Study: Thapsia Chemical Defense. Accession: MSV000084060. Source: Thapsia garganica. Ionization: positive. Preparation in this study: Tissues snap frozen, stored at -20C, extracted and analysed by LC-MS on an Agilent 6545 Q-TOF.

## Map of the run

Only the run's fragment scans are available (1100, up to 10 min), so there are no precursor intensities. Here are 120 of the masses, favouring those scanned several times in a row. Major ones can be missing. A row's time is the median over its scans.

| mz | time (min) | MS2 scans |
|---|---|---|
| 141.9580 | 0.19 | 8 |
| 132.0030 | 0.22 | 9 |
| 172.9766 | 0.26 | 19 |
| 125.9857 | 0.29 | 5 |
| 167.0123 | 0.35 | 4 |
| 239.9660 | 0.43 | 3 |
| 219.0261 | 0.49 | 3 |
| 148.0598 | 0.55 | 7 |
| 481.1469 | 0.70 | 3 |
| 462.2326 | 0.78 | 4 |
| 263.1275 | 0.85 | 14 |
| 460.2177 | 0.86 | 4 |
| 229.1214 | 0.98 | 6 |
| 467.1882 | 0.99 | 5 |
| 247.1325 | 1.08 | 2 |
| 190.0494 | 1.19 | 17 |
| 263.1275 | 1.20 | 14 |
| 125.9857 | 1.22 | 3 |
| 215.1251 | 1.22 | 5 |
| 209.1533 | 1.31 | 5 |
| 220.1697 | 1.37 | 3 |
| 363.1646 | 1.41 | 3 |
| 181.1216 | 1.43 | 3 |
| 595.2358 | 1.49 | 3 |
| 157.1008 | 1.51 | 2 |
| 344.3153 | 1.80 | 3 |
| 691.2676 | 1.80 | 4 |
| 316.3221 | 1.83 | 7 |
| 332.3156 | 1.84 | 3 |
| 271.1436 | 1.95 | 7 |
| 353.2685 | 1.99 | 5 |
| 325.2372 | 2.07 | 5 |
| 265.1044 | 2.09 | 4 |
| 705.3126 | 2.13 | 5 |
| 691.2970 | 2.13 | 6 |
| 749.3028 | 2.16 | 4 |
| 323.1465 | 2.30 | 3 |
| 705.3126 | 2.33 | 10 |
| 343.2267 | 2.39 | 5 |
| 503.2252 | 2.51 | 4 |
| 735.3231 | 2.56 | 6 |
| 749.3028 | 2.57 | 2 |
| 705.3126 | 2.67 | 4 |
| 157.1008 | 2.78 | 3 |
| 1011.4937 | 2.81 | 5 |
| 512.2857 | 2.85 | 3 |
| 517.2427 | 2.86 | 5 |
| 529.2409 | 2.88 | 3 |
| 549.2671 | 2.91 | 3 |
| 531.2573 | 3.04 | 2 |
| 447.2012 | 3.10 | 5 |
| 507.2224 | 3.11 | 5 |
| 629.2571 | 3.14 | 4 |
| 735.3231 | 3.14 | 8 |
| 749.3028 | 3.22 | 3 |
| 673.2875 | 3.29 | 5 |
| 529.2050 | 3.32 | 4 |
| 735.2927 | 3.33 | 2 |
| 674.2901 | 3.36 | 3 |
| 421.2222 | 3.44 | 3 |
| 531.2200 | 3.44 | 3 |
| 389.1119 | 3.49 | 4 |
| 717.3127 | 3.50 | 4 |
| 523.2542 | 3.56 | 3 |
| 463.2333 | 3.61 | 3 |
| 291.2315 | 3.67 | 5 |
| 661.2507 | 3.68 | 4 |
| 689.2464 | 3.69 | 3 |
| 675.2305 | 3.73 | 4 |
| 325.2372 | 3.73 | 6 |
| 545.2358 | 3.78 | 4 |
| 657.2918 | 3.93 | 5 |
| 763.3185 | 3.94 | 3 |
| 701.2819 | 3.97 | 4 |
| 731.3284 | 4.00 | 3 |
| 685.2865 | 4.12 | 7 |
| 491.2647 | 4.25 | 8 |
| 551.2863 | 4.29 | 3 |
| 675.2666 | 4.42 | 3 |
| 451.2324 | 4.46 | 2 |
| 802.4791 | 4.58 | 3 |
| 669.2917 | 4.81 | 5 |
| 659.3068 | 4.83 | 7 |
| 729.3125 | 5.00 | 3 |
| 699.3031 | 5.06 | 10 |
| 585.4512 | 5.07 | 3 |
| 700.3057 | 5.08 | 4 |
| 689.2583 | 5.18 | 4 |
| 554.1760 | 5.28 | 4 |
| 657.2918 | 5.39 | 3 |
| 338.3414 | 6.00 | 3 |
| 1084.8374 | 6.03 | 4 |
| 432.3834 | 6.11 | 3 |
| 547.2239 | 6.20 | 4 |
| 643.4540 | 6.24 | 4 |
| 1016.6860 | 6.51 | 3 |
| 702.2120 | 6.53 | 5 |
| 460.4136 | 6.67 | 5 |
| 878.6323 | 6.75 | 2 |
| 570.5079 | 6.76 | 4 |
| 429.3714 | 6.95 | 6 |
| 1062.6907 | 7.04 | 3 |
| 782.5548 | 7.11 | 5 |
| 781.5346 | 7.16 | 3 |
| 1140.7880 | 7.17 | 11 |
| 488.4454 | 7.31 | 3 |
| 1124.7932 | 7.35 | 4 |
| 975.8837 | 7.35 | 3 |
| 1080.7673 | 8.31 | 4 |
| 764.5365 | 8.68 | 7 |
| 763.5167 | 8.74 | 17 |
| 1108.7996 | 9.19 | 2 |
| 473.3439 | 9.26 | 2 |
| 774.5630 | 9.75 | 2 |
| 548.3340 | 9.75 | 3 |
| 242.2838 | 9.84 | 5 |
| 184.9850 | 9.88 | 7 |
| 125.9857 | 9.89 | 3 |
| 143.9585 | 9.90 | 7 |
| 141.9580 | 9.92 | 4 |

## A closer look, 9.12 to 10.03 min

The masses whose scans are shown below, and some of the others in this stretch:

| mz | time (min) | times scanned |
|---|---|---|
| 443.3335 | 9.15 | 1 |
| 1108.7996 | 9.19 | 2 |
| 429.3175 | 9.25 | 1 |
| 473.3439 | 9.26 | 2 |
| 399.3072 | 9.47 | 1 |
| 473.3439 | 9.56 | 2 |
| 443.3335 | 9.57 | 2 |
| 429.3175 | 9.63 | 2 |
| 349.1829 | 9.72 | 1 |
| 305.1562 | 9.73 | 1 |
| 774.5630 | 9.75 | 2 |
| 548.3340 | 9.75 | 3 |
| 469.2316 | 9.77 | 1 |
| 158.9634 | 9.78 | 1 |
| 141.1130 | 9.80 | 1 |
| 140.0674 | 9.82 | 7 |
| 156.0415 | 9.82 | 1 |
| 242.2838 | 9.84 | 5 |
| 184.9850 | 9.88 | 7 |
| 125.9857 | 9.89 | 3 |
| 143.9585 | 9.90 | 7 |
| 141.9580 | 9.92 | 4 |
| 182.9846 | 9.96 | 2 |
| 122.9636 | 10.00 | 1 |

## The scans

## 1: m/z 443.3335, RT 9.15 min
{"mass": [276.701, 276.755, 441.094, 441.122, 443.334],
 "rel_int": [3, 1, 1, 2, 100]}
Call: Ion formula probably C23H48NaO6+. A better scan would help confirm this.

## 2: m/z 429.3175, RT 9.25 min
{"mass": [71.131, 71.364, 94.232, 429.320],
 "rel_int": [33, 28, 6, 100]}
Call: Ion formula probably C22H46NaO6+. A better scan would help confirm this.

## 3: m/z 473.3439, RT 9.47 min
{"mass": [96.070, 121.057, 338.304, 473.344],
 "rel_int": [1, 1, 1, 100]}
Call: Ion formula probably C24H50NaO7+. A better scan would help confirm this.

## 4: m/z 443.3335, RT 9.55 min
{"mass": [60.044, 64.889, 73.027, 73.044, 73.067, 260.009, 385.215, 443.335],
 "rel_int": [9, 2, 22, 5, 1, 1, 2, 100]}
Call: Ion formula probably C23H48NaO6+. A better scan would help confirm this. Estimated probability 0.78.
Ranked candidates for C23H48O6 [M+Na]+: 2-[2-[2-[2-(2-tridecoxyethoxy)ethoxy]ethoxy]ethoxy]ethanol, CCCCCCCCCCCCCOCCOCCOCCOCCOCCO (20%) | CC(C)CCCCCCCCCCOCCOCCOCCOCCOCCO (3%) | something else (77%)
Assigned peaks: 443.335: C23H48NaO6+ (precursor) | 73.027: C3H5O2+

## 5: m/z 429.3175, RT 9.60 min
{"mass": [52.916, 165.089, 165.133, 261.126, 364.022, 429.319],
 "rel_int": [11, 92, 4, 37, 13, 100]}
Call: Ion formula probably C22H46NaO6+. A better scan would help confirm this. Estimated probability 0.81.

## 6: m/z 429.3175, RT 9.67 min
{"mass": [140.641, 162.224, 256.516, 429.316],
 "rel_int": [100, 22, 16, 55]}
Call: Ion formula probably C22H46NaO6+. A better scan would help confirm this. Some main peaks are unassigned, so the spectrum may be mixed.

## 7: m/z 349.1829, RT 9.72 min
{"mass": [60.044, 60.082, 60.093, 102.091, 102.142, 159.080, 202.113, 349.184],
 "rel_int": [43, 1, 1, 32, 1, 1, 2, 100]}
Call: Fragments with one fitting formula: 60.044 C2H6NO+.

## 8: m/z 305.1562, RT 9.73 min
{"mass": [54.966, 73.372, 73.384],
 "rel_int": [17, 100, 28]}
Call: Ion formula probably C12H26NaO7+. May be an in-source fragment. Some main peaks are unassigned, so the spectrum may be mixed.

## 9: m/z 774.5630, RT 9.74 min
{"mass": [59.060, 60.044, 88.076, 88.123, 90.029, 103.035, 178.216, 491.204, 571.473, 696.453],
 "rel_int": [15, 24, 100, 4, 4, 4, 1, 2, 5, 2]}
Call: Likely the lipid PS 36:0 (C42H82NO10P, [M+H-H2O]+). Estimated probability 0.78.
Assigned peaks: 88.076: C4H10NO+ | 60.044: C2H6NO+

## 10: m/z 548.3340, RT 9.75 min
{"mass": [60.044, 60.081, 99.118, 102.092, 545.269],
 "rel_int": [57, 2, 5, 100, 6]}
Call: Fragments with one fitting formula: 102.092 C5H12NO+, 60.044 C2H6NO+. Candidate ion formulas, none certain: C27H51NO8P+ 0.23.

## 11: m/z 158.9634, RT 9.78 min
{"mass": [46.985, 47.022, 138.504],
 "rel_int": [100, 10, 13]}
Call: Reads as salt cluster ion. A better scan would help confirm this. Estimated probability 0.62.

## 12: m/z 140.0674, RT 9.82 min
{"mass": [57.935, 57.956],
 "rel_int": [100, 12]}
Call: Ion formula probably C5H11NNaO2+. A better scan would help confirm this. Some main peaks are unassigned, so the spectrum may be mixed.

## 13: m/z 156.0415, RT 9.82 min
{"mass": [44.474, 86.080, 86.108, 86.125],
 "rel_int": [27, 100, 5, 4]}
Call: Ion formula probably C3H11NO4P+. A better scan would help confirm this. Some main peaks are unassigned, so the spectrum may be mixed.

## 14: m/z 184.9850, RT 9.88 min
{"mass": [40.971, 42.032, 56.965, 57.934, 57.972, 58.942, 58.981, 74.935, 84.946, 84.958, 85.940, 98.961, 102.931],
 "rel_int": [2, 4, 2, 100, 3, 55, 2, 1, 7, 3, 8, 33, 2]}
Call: Reads as inorganic or metal-containing ion. Estimated probability 0.80.

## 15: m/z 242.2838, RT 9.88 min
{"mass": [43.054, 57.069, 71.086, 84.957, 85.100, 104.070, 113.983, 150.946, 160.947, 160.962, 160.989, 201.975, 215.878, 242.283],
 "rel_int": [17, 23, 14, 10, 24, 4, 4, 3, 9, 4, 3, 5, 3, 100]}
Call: Composition C16H36N+; not identified further. A better scan would help confirm this. Estimated probability 0.97.
Assigned peaks: 242.283: C16H36N+ (precursor) | 85.100: C6H13+ | 71.086: C5H11+ | 57.069: C4H9+ | 43.054: C3H7+

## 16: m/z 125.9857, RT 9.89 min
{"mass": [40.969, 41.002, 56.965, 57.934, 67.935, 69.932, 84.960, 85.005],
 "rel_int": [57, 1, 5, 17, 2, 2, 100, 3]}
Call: Reads as inorganic or metal-containing ion. A better scan would help confirm this. Estimated probability 0.76.

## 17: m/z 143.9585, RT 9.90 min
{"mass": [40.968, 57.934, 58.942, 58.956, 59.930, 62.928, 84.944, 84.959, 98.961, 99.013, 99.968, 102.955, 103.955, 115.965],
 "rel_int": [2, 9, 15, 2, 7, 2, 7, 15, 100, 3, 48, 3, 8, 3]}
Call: Reads as inorganic or metal-containing ion. Estimated probability 0.80.

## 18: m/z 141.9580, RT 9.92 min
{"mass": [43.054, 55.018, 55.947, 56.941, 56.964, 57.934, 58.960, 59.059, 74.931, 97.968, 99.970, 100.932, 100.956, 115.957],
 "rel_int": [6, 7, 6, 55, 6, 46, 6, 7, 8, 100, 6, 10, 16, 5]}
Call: Reads as inorganic or metal-containing ion. Estimated probability 0.80.

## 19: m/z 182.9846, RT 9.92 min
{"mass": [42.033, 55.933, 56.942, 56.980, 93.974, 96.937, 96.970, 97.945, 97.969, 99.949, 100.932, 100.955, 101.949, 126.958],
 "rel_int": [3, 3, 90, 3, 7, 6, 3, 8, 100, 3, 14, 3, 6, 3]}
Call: Probably not a sample metabolite as such: iron adduct ion, FeC5H7N2O2+. Estimated probability 0.81.

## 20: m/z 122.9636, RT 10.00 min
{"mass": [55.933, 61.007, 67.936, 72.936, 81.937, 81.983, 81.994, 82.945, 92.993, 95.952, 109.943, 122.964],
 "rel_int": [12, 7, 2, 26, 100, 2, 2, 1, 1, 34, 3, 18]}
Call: Reads as inorganic or metal-containing ion. Estimated probability 0.80.

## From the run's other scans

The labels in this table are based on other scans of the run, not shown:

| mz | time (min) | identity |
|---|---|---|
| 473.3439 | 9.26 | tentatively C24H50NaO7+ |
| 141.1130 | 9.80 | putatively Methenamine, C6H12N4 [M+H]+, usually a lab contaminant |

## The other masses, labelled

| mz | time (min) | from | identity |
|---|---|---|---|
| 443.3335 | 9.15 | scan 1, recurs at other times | tentatively C23H48NaO6+ (perhaps background, or a peak's tail) |
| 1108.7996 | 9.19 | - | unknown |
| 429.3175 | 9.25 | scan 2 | tentatively C22H46NaO6+ |
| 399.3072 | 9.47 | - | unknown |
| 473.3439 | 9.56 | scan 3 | tentatively C24H50NaO7+ |
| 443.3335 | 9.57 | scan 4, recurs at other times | tentatively C23H48NaO6+ (perhaps background, or a peak's tail) |
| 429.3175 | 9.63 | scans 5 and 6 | tentatively C22H46NaO6+ |
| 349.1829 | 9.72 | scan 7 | unknown |
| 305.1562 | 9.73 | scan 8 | tentatively C12H26NaO7+ (the spectrum may be mixed) |
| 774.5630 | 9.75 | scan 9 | likely PS 36:0, C42H82NO10P [M+H-H2O]+ |
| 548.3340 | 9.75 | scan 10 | unknown |
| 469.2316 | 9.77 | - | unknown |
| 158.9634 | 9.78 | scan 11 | probably a salt cluster ion |
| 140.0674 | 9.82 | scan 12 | tentatively C5H11NNaO2+ (the spectrum may be mixed) |
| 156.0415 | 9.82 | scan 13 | tentatively C3H11NO4P+ (the spectrum may be mixed) |
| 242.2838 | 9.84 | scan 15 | probably C16H36N+ |
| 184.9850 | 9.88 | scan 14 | probably an inorganic or metal-containing ion |
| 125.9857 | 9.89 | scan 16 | probably an inorganic or metal-containing ion |
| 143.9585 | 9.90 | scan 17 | probably an inorganic or metal-containing ion |
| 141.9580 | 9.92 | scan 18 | probably an inorganic or metal-containing ion |
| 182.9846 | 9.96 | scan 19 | probably an iron adduct ion |
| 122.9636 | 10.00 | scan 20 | probably an inorganic or metal-containing ion |